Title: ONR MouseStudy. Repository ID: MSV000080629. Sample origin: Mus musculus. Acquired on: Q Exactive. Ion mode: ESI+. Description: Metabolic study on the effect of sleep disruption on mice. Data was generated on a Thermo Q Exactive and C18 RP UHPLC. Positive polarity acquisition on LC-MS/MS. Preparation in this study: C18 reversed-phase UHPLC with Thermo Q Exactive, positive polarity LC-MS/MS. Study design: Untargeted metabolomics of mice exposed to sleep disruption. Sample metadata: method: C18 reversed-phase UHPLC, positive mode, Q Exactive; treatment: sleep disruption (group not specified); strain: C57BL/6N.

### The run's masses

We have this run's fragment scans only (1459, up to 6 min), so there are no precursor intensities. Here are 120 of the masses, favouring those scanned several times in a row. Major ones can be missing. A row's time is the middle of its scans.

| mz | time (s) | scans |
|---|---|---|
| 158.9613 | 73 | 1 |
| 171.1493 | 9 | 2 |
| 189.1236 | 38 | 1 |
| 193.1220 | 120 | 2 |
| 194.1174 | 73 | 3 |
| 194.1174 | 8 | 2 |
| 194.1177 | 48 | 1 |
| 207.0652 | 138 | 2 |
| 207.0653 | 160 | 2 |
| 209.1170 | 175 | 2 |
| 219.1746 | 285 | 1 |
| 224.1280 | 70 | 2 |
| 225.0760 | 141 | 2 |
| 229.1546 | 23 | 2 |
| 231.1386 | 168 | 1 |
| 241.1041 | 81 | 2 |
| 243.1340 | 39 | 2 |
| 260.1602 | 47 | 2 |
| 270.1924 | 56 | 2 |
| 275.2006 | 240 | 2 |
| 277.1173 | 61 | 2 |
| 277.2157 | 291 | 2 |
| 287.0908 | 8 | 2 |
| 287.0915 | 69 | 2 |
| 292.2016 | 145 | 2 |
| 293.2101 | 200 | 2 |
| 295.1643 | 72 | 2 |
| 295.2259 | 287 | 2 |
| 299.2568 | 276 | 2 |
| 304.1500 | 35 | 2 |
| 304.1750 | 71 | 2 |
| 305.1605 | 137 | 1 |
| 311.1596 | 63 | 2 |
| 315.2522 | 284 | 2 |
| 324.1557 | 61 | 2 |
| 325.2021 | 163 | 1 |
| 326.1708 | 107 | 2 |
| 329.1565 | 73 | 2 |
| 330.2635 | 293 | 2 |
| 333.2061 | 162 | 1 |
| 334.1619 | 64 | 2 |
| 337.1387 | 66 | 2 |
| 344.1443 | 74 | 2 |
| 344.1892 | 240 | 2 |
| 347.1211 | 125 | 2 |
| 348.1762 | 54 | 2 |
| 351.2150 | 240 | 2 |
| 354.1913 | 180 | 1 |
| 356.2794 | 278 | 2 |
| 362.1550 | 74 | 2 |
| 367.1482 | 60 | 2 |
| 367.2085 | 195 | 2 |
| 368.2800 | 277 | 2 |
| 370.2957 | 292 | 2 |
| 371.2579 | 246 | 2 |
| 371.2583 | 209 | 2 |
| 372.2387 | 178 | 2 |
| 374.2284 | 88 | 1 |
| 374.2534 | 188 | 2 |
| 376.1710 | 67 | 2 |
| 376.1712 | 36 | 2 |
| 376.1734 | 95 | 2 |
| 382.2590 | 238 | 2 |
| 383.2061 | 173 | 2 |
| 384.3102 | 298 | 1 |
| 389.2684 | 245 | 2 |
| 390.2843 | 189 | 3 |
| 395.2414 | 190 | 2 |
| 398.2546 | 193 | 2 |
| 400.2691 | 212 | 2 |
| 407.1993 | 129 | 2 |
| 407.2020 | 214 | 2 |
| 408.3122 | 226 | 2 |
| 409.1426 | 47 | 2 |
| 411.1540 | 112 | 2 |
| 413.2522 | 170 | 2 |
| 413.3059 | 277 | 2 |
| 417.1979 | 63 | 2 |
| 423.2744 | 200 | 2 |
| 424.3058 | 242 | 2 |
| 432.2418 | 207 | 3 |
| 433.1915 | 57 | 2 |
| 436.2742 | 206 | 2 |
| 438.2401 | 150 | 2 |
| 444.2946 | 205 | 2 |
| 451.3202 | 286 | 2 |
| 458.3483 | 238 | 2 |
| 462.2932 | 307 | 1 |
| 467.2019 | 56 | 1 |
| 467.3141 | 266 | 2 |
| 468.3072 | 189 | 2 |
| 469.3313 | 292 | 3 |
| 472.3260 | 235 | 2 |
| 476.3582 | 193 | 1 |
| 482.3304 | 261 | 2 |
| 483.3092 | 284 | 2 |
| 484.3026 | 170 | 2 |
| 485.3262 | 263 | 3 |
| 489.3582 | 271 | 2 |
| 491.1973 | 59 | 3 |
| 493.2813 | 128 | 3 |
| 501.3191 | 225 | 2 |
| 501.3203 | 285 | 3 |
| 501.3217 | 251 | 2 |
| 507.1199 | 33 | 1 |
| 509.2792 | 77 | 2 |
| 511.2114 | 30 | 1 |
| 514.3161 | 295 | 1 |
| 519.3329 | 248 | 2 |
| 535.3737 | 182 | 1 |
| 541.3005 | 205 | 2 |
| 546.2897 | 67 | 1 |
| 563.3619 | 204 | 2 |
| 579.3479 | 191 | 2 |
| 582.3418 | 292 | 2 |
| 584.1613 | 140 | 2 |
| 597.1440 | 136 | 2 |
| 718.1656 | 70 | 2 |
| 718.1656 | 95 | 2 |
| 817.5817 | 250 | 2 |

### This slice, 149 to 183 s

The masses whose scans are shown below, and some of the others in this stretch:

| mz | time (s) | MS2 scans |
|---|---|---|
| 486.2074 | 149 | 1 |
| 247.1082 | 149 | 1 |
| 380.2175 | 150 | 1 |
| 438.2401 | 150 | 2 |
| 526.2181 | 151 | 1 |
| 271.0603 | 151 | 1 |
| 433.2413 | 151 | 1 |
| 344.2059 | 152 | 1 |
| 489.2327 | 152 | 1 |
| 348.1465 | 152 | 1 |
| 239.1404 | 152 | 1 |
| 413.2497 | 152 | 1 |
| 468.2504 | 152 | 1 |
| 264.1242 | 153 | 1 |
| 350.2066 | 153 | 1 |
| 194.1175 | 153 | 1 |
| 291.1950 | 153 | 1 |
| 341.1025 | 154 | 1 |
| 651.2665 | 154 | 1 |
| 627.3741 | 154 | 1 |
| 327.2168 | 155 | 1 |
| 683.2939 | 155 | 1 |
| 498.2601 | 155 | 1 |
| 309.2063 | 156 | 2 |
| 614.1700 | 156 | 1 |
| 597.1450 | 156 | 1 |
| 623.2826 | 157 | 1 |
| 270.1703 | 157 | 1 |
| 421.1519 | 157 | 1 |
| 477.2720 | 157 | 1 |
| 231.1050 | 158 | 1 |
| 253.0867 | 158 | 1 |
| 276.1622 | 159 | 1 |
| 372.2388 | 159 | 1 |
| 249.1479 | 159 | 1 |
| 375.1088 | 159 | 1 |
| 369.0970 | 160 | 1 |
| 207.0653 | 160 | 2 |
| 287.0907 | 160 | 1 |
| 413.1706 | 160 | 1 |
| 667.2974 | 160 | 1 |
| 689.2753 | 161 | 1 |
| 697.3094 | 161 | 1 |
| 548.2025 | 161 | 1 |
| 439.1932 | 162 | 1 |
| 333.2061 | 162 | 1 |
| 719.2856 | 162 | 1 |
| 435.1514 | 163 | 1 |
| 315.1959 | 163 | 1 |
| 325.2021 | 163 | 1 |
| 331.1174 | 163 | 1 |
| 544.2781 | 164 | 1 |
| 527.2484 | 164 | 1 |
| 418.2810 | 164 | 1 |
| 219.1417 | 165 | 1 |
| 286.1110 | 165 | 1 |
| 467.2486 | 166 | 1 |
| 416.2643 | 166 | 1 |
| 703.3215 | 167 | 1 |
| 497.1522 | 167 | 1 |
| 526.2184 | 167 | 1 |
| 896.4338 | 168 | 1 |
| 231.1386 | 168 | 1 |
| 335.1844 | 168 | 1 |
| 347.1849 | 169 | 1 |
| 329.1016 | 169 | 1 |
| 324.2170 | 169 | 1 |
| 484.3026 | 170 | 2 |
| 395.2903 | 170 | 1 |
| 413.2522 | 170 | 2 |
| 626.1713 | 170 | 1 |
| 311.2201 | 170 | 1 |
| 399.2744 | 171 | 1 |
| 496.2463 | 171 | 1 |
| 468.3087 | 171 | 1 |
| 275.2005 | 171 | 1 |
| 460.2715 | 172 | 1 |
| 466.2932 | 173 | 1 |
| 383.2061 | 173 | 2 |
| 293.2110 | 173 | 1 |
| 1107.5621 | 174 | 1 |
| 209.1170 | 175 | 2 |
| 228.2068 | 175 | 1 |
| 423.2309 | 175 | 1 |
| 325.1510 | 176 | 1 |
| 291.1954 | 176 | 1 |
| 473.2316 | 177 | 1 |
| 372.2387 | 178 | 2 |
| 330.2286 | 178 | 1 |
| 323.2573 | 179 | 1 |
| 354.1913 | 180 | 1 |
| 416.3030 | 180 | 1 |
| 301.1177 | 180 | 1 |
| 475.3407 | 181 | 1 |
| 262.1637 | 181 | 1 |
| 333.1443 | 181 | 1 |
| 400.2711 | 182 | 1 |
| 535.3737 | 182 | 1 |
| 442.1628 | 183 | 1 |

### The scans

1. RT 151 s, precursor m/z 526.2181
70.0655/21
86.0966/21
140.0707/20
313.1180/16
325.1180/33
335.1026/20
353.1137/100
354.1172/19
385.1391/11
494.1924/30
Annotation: Tentative composition C27H32N3O8+. (p = 0.53).
Peak formulas, by exact mass:
m/z 494.1924 C26H28N3O7+ (CH4O lost)
m/z 385.1391 C20H21N2O6+
m/z 353.1137 C19H17N2O5+
m/z 335.1026 C19H15N2O4+
m/z 325.1180 C18H17N2O4+
m/z 313.1180 C17H17N2O4+
m/z 140.0707 C7H10NO2+
m/z 86.0966 C5H12N+
m/z 70.0655 C4H8N+

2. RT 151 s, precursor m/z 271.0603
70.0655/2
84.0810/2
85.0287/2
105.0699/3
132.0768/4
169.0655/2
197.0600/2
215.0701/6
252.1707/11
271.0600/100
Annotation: Precursor loses C2H2O3 to 197.0600. By mass alone: 85.0287 C4H5O2+, 84.0810 C5H10N+, 70.0655 C4H8N+. Commonly read as 84.0810 (lysine or pipecolate immonium), 70.0655 (proline immonium), though other structures fit.

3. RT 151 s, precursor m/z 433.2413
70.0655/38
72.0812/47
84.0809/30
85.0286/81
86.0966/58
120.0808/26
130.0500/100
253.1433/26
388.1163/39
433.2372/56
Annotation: By mass alone: 130.0500 C5H8NO3+, 120.0808 C8H10N+, 86.0966 C5H12N+, 85.0286 C4H5O2+, 84.0809 C5H10N+, 72.0812 C4H10N+, 70.0655 C4H8N+. Commonly read as 120.0808 (phenylalanine immonium), 86.0966 (leucine or isoleucine immonium), 84.0809 (lysine or pipecolate immonium), though other structures fit.

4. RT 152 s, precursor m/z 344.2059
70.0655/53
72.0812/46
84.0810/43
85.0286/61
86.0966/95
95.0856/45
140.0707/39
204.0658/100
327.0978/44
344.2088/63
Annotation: Lipid: CAR 10:2;O2 (C17H29NO6, [M+H]+).
Peak formulas, by exact mass:
m/z 344.2088 C17H30NO6+ (precursor)
m/z 140.0707 C7H10NO2+
m/z 95.0856 C7H11+
m/z 86.0966 C5H12N+
m/z 85.0286 C4H5O2+
m/z 84.0810 C5H10N+
m/z 72.0812 C4H10N+
m/z 70.0655 C4H8N+

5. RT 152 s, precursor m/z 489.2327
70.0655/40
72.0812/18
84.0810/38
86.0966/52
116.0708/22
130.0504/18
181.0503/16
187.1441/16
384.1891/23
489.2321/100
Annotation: By mass alone: 130.0504 C5H8NO3+, 116.0708 C5H10NO2+, 86.0966 C5H12N+, 84.0810 C5H10N+, 72.0812 C4H10N+, 70.0655 C4H8N+. Commonly read as 86.0966 (leucine or isoleucine immonium), 84.0810 (lysine or pipecolate immonium), 70.0655 (proline immonium), though other structures fit.

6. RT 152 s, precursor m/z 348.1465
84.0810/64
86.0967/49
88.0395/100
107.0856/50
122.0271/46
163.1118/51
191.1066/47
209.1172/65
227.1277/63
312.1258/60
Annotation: Tentative composition C18H22NO6+. This scan alone may not settle the call. (p = 0.69).
Peak formulas, by exact mass:
m/z 227.1277 C12H19O4+
m/z 209.1172 C12H17O3+
m/z 191.1066 C12H15O2+
m/z 163.1118 C11H15O+
m/z 107.0856 C8H11+

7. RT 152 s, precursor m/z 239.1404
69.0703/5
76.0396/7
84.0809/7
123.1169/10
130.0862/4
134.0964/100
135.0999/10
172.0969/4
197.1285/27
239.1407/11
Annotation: Tentative composition C12H19N2O3+. (p = 0.72). Class: Carboxylic acids and derivatives.
Peak formulas, by exact mass:
m/z 239.1407 C12H19N2O3+ (precursor)
m/z 197.1285 C10H17N2O2+ (C2H2O lost)
m/z 172.0969 C8H14NO3+ (C4H5N lost)
m/z 134.0964 C9H12N+
m/z 130.0862 C6H12NO2+
m/z 123.1169 C9H15+
m/z 84.0809 C5H10N+
m/z 76.0396 C2H6NO2+
m/z 69.0703 C5H9+
Chance of each structure for C12H18N2O3 [M+H]+:
CC(=O)NC(CCCCn1cccc1)C(=O)O (in silico) 0.17
something else 0.83

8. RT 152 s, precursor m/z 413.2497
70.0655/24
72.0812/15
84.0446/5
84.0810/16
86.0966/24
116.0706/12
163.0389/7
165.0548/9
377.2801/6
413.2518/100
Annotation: By mass alone: 116.0706 C5H10NO2+, 86.0966 C5H12N+, 84.0810 C5H10N+, 84.0446 C4H6NO+, 72.0812 C4H10N+, 70.0655 C4H8N+. Commonly read as 86.0966 (leucine or isoleucine immonium), 84.0810 (lysine or pipecolate immonium), 84.0446 (glutamate or glutamine fragment), though other structures fit.

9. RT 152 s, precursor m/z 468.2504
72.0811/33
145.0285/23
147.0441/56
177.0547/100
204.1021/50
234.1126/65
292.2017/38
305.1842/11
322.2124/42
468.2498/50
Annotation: [M+H]+ of C26H33N3O5; a weak lead is COc1cc(C=CC(=O)NCCCCNCCCNC(=O)C=Cc2ccc(O)cc2)ccc1O or something close to it. (p = 0.52).
Peak formulas, by exact mass:
m/z 468.2498 C26H34N3O5+ (precursor)
m/z 322.2124 C17H28N3O3+
m/z 305.1842 C17H25N2O3+
m/z 292.2017 C16H26N3O2+
m/z 234.1126 C13H16NO3+
m/z 204.1021 C12H14NO2+
m/z 177.0547 C10H9O3+
m/z 147.0441 C9H7O2+
m/z 145.0285 C9H5O2+
m/z 72.0811 C4H10N+
Chance of each structure for C26H33N3O5 [M+H]+:
COc1cc(C=CC(=O)NCCCCNCCCNC(=O)C=Cc2ccc(O)cc2)ccc1O 0.04
COc1cc(C=CC(=O)NCCCN(CCCCN)C(=O)C=Cc2ccc(O)cc2)ccc1O 0.04
COc1cc(C=CC(=O)NCCCNCCCCNC(=O)C=Cc2ccc(O)cc2)ccc1O 0.03
COc1cc(C=CC(=O)N(CCCCN)CCCNC(=O)C=Cc2ccc(O)cc2)ccc1O 0.03
something else 0.86

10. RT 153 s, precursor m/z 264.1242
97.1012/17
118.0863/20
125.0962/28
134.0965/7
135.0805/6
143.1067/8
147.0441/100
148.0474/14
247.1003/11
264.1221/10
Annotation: Tentative composition C14H18NO4+. This scan alone may not settle the call. (p = 0.74).
Peak formulas, by exact mass:
m/z 264.1221 C14H18NO4+ (precursor)
m/z 147.0441 C9H7O2+
m/z 143.1067 C8H15O2+
m/z 135.0805 C9H11O+
m/z 134.0965 C9H12N+
m/z 125.0962 C8H13O+
m/z 118.0863 C5H12NO2+
m/z 97.1012 C7H13+
Chance of each structure for C14H17NO4 [M+H]+:
CN(CCCC(=O)O)C(=O)C=Cc1ccc(O)cc1 0.15
something else 0.85

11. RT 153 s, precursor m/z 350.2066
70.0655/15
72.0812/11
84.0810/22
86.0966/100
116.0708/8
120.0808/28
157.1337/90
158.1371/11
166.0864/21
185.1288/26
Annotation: Likely formula C18H27N3O4 ([M+H]+, ion C18H28N3O4+). (p = 0.96). Class: Polypeptides.
Peak formulas, by exact mass:
m/z 185.1288 C9H17N2O2+
m/z 166.0864 C9H12NO2+
m/z 157.1337 C8H17N2O+
m/z 120.0808 C8H10N+
m/z 116.0708 C5H10NO2+
m/z 86.0966 C5H12N+
m/z 84.0810 C5H10N+
m/z 72.0812 C4H10N+
m/z 70.0655 C4H8N+
Chance of each structure for C18H27N3O4 [M+H]+:
Ala-Ile-Phe, CCC(C)C(NC(=O)C(C)N)C(=O)NC(Cc1ccccc1)C(=O)O 0.08
Leu-Ala-Phe, CC(C)CC(N)C(=O)NC(C)C(=O)NC(Cc1ccccc1)C(=O)O 0.05
something else 0.87

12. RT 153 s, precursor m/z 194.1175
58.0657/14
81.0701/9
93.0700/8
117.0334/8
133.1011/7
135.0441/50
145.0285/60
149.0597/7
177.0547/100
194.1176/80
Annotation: Tentative composition C11H16NO2+. Much of the strong signal is not assigned to this ion.

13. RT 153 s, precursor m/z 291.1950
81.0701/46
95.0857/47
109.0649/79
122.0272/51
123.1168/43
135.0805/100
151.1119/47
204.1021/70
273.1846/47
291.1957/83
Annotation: Precursor loses H2O to 273.1846. By mass alone: 123.1168 C9H15+, 95.0857 C7H11+, 81.0701 C6H9+.

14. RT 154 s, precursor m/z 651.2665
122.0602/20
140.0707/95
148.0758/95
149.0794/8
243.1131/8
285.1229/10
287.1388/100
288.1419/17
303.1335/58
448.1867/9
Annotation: Likely formula C33H38N4O10 ([M+H]+, ion C33H39N4O10+). (p = 0.81).
Peak formulas, by exact mass:
m/z 448.1867 C25H26N3O5+
m/z 303.1335 C16H19N2O4+
m/z 287.1388 C16H19N2O3+
m/z 285.1229 C16H17N2O3+
m/z 243.1131 C14H15N2O2+
m/z 148.0758 C9H10NO+
m/z 140.0707 C7H10NO2+
m/z 122.0602 C7H8NO+

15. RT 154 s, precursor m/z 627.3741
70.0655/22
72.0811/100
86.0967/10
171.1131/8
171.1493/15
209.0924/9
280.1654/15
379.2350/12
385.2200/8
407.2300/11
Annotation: Likely formula C29H50N6O9 ([M+H]+, ion C29H51N6O9+). (p = 0.77).
Peak formulas, by exact mass:
m/z 280.1654 C14H22N3O3+
m/z 209.0924 C10H13N2O3+
m/z 171.1493 C9H19N2O+
m/z 171.1131 C8H15N2O2+
m/z 86.0967 C5H12N+
m/z 72.0811 C4H10N+
m/z 70.0655 C4H8N+
Chance of each structure for C29H50N6O9 [M+H]+:
CC(C)CC(NC(=O)C(C)NC(=O)C(NC(=O)C(NC(=O)C1CCCN1C(=O)C(N)CCC(=O)O)C(C)C)C(C)C)C(=O)O (in silico) 0.12
something else 0.88

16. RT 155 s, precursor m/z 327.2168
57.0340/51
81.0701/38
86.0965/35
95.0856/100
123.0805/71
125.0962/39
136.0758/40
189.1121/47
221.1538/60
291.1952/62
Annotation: Precursor loses 2 H2O to 291.1952. By mass alone: 95.0856 C7H11+, 86.0965 C5H12N+, 81.0701 C6H9+, 57.0340 C3H5O+. Commonly read as 86.0965 (leucine or isoleucine immonium), though other structures fit.

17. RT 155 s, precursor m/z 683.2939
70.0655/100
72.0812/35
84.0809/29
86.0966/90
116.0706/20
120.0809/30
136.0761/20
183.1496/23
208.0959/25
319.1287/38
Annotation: By mass alone: 136.0761 C8H10NO+, 120.0809 C8H10N+, 116.0706 C5H10NO2+, 86.0966 C5H12N+, 84.0809 C5H10N+, 72.0812 C4H10N+, 70.0655 C4H8N+. Commonly read as 136.0761 (tyrosine immonium), 120.0809 (phenylalanine immonium), 86.0966 (leucine or isoleucine immonium), though other structures fit.

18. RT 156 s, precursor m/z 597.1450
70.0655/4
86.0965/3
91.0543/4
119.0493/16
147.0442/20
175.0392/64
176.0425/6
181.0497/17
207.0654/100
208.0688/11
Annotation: Tentative composition C26H29O16+. (p = 0.79).
Peak formulas, by exact mass:
m/z 207.0654 C11H11O4+
m/z 181.0497 C9H9O4+
m/z 175.0392 C10H7O3+
m/z 147.0442 C9H7O2+
m/z 119.0493 C8H7O+

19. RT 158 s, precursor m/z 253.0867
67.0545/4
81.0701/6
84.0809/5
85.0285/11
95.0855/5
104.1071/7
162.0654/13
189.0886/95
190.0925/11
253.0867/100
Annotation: Likely formula C11H18O3S ([M+Na]+, ion C11H18NaO3S+). Another ion of the same compound would help confirm this. (p = 0.78).
Peak formulas, by exact mass:
m/z 253.0867 C11H18NaO3S+ (precursor)
m/z 189.0886 C10H14NaO2+ (CH4OS lost)
m/z 95.0855 C7H11+
m/z 85.0285 C4H5O2+
m/z 81.0701 C6H9+
m/z 67.0545 C5H7+

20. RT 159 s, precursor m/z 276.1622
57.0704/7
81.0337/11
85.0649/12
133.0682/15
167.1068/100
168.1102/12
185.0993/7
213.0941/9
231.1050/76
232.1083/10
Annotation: Precursor loses C2H7N to 231.1050. Ranked ion formulas (unconfirmed): C13H26NO3S+, score 0.55. Top candidate: [M+H]+ of C13H25NO3S. Under C13H26NO3S+: fragments: 231.1050 C11H19O3S+, 213.0941 C11H17O2S+, 185.0993 C10H17OS+, 167.1068 C10H15O2+, 133.0682 C6H13OS+, 85.0649 C5H9O+, 81.0337 C5H5O+, 57.0704 C4H9+.

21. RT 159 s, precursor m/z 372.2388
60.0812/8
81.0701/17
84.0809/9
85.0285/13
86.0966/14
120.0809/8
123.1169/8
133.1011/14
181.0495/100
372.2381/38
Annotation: By mass alone: 133.1011 C10H13+, 123.1169 C9H15+, 120.0809 C8H10N+, 86.0966 C5H12N+, 85.0285 C4H5O2+, 84.0809 C5H10N+, 81.0701 C6H9+, 60.0812 C3H10N+.

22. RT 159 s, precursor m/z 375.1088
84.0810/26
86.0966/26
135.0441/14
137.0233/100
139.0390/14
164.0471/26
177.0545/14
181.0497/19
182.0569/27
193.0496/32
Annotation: By mass alone: 86.0966 C5H12N+, 84.0810 C5H10N+. Commonly read as 86.0966 (leucine or isoleucine immonium), 84.0810 (lysine or pipecolate immonium), though other structures fit. Ranked ion formulas (unconfirmed): C20H15N4O4+, score 0.15.

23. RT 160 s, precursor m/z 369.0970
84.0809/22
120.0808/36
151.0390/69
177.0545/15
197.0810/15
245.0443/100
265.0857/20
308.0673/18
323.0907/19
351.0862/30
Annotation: Precursor loses H2O to 351.0862, CH2O2 to 323.0907. By mass alone: 120.0808 C8H10N+, 84.0809 C5H10N+. Commonly read as 120.0808 (phenylalanine immonium), 84.0809 (lysine or pipecolate immonium), though other structures fit. Ranked ion formulas (unconfirmed): C21H13N4O3+, score 0.19.

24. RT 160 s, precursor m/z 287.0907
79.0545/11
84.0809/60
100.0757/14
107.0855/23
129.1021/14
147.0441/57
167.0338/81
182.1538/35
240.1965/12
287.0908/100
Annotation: By mass alone: 107.0855 C8H11+, 84.0809 C5H10N+, 79.0545 C6H7+. Commonly read as 84.0809 (lysine or pipecolate immonium), though other structures fit.

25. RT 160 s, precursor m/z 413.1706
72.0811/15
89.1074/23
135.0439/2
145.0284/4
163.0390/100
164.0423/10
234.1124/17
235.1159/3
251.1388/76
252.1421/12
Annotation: Tentatively Dicaffeoylputrescine, O=C(C=Cc1ccc(O)c(O)c1)NCCCCNC(=O)C=Cc1ccc(O)c(O)c1 (C22H24N2O6, [M+H]+). (p = 0.65). Class: Cinnamic acids and derivatives.
Peak formulas, by exact mass:
m/z 251.1388 C13H19N2O3+
m/z 234.1124 C13H16NO3+
m/z 163.0390 C9H7O3+
m/z 145.0284 C9H5O2+
m/z 89.1074 C4H13N2+
m/z 72.0811 C4H10N+
Chance of each structure for C22H24N2O6 [M+H]+:
Dicaffeoylputrescine, O=C(C=Cc1ccc(O)c(O)c1)NCCCCNC(=O)C=Cc1ccc(O)c(O)c1 0.65
something else 0.35

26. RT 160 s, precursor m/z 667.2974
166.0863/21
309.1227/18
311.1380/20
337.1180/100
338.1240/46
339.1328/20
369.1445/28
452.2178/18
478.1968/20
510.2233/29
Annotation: Likely formula C34H42N4O10 ([M+H]+, ion C34H43N4O10+). (p = 0.70).
Peak formulas, by exact mass:
m/z 510.2233 C27H32N3O7+
m/z 478.1968 C26H28N3O6+
m/z 452.2178 C25H30N3O5+
m/z 369.1445 C20H21N2O5+
m/z 339.1328 C19H19N2O4+
m/z 337.1180 C19H17N2O4+
m/z 311.1380 C18H19N2O3+
m/z 309.1227 C18H17N2O3+
m/z 166.0863 C9H12NO2+

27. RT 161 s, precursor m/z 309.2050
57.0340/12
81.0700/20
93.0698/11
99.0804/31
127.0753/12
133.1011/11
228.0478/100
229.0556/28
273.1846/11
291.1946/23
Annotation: Composition C18H29O4+; not identified further. (p = 0.99).
Peak formulas, by exact mass:
m/z 291.1946 C18H27O3+ (H2O lost)
m/z 273.1846 C18H25O2+ (2 H2O lost)
m/z 133.1011 C10H13+
m/z 127.0753 C7H11O2+
m/z 99.0804 C6H11O+
m/z 93.0698 C7H9+
m/z 81.0700 C6H9+
m/z 57.0340 C3H5O+

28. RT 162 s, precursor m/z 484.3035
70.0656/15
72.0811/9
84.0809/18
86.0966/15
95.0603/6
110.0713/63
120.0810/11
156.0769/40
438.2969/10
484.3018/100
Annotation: Precursor loses CH2O2 to 438.2969. By mass alone: 120.0810 C8H10N+, 95.0603 C5H7N2+, 86.0966 C5H12N+, 84.0809 C5H10N+, 72.0811 C4H10N+, 70.0656 C4H8N+. Commonly read as 120.0810 (phenylalanine immonium), 86.0966 (leucine or isoleucine immonium), 84.0809 (lysine or pipecolate immonium), though other structures fit. Ranked ion formulas (unconfirmed): C24H42N3O7+, score 0.24. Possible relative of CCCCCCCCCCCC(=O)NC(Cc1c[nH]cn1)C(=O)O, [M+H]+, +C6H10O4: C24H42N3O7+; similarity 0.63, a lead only.

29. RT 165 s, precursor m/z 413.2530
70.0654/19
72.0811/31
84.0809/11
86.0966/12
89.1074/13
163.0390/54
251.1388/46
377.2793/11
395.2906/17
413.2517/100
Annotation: Tentative composition C23H33N4O3+. This scan alone may not settle the call. (p = 0.72).
Peak formulas, by exact mass:
m/z 413.2517 C23H33N4O3+ (precursor)
m/z 251.1388 C13H19N2O3+
m/z 163.0390 C9H7O3+
m/z 89.1074 C4H13N2+
m/z 86.0966 C5H12N+
m/z 84.0809 C5H10N+
m/z 72.0811 C4H10N+
m/z 70.0654 C4H8N+

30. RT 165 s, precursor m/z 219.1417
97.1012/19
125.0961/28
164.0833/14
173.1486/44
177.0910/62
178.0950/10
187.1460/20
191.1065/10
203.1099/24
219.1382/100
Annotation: By mass alone: 97.1012 C7H13+.

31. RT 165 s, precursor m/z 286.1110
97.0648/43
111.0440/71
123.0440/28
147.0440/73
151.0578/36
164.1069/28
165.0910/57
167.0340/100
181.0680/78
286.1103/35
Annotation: Ranked ion formulas (unconfirmed): C13H20NO4S+, score 0.47.

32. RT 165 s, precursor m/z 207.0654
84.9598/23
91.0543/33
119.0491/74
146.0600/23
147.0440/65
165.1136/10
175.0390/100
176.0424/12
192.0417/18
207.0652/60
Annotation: [M+H-H2O]+ of C11H12O5, probably Sinapic acid, COc1cc(C=CC(=O)O)cc(OC)c1O. (p = 0.81). Class: Cinnamic acids and derivatives.
Peak formulas, by exact mass:
m/z 207.0652 C11H11O4+ (precursor)
m/z 192.0417 C10H8O4+•
m/z 175.0390 C10H7O3+ (CH4O lost)
m/z 147.0440 C9H7O2+ coumaroyl acylium
m/z 119.0491 C8H7O+ (C3H4O3 lost)
m/z 91.0543 C7H7+ benzyl/tropylium
Chance of each structure for C11H12O5 [M+H-H2O]+:
Sinapic acid, COc1cc(C=CC(=O)O)cc(OC)c1O 0.81
something else 0.19

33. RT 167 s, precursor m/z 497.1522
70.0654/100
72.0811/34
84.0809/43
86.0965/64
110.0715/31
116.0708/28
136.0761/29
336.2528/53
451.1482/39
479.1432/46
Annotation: Precursor loses H2O to 479.1432, CH2O2 to 451.1482. By mass alone: 136.0761 C8H10NO+, 116.0708 C5H10NO2+, 86.0965 C5H12N+, 84.0809 C5H10N+, 72.0811 C4H10N+, 70.0654 C4H8N+. Commonly read as 136.0761 (tyrosine immonium), 86.0965 (leucine or isoleucine immonium), 84.0809 (lysine or pipecolate immonium), though other structures fit.

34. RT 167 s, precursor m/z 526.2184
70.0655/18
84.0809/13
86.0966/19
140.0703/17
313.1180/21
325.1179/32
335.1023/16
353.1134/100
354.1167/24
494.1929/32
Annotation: Tentative composition C27H32N3O8+. (p = 0.53).
Peak formulas, by exact mass:
m/z 494.1929 C26H28N3O7+ (CH4O lost)
m/z 353.1134 C19H17N2O5+
m/z 335.1023 C19H15N2O4+
m/z 325.1179 C18H17N2O4+
m/z 313.1180 C17H17N2O4+
m/z 140.0703 C7H10NO2+
m/z 86.0966 C5H12N+
m/z 84.0809 C5H10N+
m/z 70.0655 C4H8N+

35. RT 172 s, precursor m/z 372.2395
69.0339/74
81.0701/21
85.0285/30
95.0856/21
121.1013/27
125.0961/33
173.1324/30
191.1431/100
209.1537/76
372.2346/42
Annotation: Tentative composition C19H34NO6+. (p = 0.55).
Peak formulas, by exact mass:
m/z 372.2346 C19H34NO6+ (precursor)
m/z 209.1537 C13H21O2+
m/z 191.1431 C13H19O+
m/z 173.1324 C13H17+
m/z 125.0961 C8H13O+
m/z 95.0856 C7H11+
m/z 85.0285 C4H5O2+
m/z 81.0701 C6H9+
m/z 69.0339 C4H5O+

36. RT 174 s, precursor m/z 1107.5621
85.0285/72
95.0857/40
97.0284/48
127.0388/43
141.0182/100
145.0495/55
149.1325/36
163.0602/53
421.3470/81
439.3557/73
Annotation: [M+H]+ of C53H86O24; a weak lead is CC1(C)CC2C3=CCC4C5(C)CCC(OC6OC(C(=O)O)C(O)C(O)C6OC6OC(CO)C(O)C(O)C6OC6OC(CO)C(O)C(O)C6O)C(C)(CO)C5CCC4(C)C3(C)CCC2(C)C(OC2OCC(O)C(O)C2O)C1O or something close to it. (p = 0.53). Class: Prenol lipids.
Peak formulas, by exact mass:
m/z 439.3557 C30H47O2+
m/z 421.3470 C30H45O+
m/z 163.0602 C6H11O5+
m/z 149.1325 C11H17+
m/z 145.0495 C6H9O4+
m/z 141.0182 C6H5O4+
m/z 127.0388 C6H7O3+
m/z 97.0284 C5H5O2+
m/z 95.0857 C7H11+
m/z 85.0285 C4H5O2+

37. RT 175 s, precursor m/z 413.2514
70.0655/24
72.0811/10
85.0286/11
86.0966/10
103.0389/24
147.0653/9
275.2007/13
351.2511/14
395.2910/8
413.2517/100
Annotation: By mass alone: 103.0389 C4H7O3+, 86.0966 C5H12N+, 85.0286 C4H5O2+, 72.0811 C4H10N+, 70.0655 C4H8N+. Commonly read as 86.0966 (leucine or isoleucine immonium), 70.0655 (proline immonium), though other structures fit.

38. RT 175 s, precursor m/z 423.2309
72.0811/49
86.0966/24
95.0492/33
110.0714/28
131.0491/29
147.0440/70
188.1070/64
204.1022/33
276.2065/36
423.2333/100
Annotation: By mass alone: 86.0966 C5H12N+, 72.0811 C4H10N+. Commonly read as 86.0966 (leucine or isoleucine immonium), though other structures fit.

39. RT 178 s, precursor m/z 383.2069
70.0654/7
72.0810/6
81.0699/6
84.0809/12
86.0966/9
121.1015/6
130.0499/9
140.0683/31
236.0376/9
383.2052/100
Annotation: Ranked ion formulas (unconfirmed): C21H27N4O3+, score 0.50. Top candidate: [M+H]+ of C21H26N4O3. Under C21H27N4O3+: fragments: 130.0499 C5H8NO3+, 86.0966 C5H12N+, 84.0809 C5H10N+, 81.0699 C6H9+, 72.0810 C4H10N+, 70.0654 C4H8N+.

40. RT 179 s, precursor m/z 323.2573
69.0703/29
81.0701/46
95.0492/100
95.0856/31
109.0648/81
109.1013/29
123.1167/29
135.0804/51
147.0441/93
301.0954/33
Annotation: By mass alone: 123.1167 C9H15+, 109.1013 C8H13+, 95.0856 C7H11+, 81.0701 C6H9+, 69.0703 C5H9+.

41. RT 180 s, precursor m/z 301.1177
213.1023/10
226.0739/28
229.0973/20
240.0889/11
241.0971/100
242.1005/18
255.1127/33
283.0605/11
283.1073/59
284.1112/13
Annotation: Composition C16H17N2O4+; not identified further. (p = 1.00).
Peak formulas, by exact mass:
m/z 283.1073 C16H15N2O3+ (H2O lost)
m/z 255.1127 C15H15N2O2+ (CH2O2 lost)
m/z 241.0971 C14H13N2O2+ (C2H4O2 lost)
m/z 240.0889 C14H12N2O2+•
m/z 229.0973 C13H13N2O2+ (C3H4O2 lost)
m/z 226.0739 C13H10N2O2+•
m/z 213.1023 C13H13N2O+ (C3H4O3 lost)

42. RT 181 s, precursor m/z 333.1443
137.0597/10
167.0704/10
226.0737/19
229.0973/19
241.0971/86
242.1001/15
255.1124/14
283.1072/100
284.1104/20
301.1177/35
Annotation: Likely formula C17H20N2O5 ([M+H]+, ion C17H21N2O5+). (p = 0.93).
Peak formulas, by exact mass:
m/z 301.1177 C16H17N2O4+ (CH4O lost)
m/z 283.1072 C16H15N2O3+
m/z 255.1124 C15H15N2O2+ (C2H6O3 lost)
m/z 241.0971 C14H13N2O2+ (C3H8O3 lost)
m/z 229.0973 C13H13N2O2+
m/z 226.0737 C13H10N2O2+•
m/z 167.0704 C9H11O3+
m/z 137.0597 C8H9O2+

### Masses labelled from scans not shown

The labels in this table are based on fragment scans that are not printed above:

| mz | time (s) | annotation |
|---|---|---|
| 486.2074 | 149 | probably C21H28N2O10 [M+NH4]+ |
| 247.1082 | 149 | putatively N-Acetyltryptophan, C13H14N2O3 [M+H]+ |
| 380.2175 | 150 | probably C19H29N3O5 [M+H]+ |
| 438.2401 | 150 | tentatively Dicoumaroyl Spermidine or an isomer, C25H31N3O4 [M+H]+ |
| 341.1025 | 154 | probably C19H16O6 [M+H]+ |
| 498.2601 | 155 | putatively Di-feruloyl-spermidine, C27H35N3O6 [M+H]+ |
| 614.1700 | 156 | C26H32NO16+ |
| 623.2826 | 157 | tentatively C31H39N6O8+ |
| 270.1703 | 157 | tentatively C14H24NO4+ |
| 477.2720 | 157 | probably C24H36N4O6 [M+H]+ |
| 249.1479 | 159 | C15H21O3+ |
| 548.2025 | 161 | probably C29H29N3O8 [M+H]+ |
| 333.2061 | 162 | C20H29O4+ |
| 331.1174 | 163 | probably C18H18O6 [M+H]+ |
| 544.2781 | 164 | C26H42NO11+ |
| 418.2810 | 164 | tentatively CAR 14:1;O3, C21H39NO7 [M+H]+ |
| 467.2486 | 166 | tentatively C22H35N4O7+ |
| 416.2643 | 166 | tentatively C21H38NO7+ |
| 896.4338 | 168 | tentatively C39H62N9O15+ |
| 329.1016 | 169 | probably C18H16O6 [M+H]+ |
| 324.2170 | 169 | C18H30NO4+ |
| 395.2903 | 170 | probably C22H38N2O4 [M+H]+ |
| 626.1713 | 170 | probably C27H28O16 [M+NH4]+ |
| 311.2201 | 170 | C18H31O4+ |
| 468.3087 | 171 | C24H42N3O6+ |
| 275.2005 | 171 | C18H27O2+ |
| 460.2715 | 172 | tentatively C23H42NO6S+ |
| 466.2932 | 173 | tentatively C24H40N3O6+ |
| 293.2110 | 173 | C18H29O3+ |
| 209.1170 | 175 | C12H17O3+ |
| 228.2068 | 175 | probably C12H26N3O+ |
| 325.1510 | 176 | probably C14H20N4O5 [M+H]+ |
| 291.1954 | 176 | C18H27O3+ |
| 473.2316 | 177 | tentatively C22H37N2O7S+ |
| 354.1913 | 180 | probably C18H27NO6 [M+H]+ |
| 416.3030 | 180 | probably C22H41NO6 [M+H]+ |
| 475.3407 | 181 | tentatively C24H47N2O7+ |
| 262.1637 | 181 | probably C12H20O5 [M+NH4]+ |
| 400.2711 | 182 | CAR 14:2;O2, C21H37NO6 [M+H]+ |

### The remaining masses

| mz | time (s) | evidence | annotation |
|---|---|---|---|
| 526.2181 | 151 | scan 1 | tentatively C27H32N3O8+ |
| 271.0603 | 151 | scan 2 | unlabelled |
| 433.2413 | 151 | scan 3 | unlabelled |
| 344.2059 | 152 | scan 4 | CAR 10:2;O2, C17H29NO6 [M+H]+ |
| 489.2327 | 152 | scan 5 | unlabelled |
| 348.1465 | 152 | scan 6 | tentatively C18H22NO6+ |
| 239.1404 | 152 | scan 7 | tentatively C12H19N2O3+ |
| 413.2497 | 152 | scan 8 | unlabelled |
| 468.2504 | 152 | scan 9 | tentatively COc1cc(C=CC(=O)NCCCCNCCCNC(=O)C=Cc2ccc(O)cc2)ccc1O or an isomer, C26H33N3O5 [M+H]+ |
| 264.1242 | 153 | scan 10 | tentatively C14H18NO4+ |
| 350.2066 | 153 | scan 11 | probably C18H27N3O4 [M+H]+ |
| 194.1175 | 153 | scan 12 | tentatively C11H16NO2+ (the spectrum may be mixed) |
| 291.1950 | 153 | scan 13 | unlabelled |
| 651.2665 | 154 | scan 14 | probably C33H38N4O10 [M+H]+ |
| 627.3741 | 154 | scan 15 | probably C29H50N6O9 [M+H]+ |
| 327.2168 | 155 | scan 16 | unlabelled |
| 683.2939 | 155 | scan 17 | unlabelled |
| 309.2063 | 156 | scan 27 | C18H29O4+ |
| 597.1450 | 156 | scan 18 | tentatively C26H29O16+ |
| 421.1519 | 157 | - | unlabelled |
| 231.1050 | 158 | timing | probably [M+H]+ of the molecule that gives 253.0867 (C11H18O3S) |
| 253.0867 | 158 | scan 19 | probably C11H18O3S [M+Na]+ |
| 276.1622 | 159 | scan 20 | unlabelled |
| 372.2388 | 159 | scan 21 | unlabelled |
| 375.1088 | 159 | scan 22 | unlabelled |
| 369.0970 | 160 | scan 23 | unlabelled |
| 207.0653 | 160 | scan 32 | likely Sinapic acid, C11H12O5 [M+H-H2O]+ |
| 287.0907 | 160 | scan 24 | unlabelled |
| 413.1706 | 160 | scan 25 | tentatively Dicaffeoylputrescine, C22H24N2O6 [M+H]+ |
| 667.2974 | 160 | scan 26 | probably C34H42N4O10 [M+H]+ |
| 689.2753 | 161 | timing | probably [M+Na]+ of the molecule that gives 667.2974 (C34H42N4O10) |
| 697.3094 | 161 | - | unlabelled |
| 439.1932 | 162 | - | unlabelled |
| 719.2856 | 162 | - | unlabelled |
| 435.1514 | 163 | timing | probably [M+Na]+ of the molecule that gives 413.1706 (tentatively Dicaffeoylputrescine) |
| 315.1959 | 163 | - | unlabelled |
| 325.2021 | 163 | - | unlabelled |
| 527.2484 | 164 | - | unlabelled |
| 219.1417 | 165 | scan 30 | unlabelled |
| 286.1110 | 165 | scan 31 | unlabelled |
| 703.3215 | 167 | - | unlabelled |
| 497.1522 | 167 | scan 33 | unlabelled |
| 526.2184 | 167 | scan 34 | tentatively C27H32N3O8+ |
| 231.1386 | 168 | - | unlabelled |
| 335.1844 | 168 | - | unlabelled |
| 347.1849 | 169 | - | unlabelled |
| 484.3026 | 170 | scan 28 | unlabelled |
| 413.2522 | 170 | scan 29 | tentatively C23H33N4O3+ |
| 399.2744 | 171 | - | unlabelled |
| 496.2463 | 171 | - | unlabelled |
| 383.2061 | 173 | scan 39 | unlabelled |
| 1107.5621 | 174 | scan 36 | tentatively CC1(C)CC2C3=CCC4C5(C)CCC(OC6OC(C(=O)O)C(O)C(O)C6OC6OC(CO)C(O)C(O)C6OC6OC(CO)C(O)C(O)C6O)C(C)(CO)C5CCC4(C)C3(C)CCC2(C)C(OC2OCC(O)C(O)C2O)C1O or an isomer, C53H86O24 [M+H]+ |
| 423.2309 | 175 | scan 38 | unlabelled |
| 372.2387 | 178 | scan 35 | tentatively C19H34NO6+ |
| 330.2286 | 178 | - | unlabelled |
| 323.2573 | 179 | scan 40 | unlabelled |
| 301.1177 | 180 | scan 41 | C16H17N2O4+ |
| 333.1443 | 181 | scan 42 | probably C17H20N2O5 [M+H]+ |
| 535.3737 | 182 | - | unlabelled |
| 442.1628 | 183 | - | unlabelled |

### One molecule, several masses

- At 158 s, 2 masses probably come from one molecule, C11H18O3S: 253.0867 [M+Na]+ and 231.1050 [M+H]+.
- At 160 s, 2 masses probably come from one molecule, tentatively Dicaffeoylputrescine (C22H24N2O6): 413.1706 [M+H]+ and 435.1514 [M+Na]+.
- At 160 s, 2 masses probably come from one molecule, C34H42N4O10: 667.2974 [M+H]+ and 689.2753 [M+Na]+.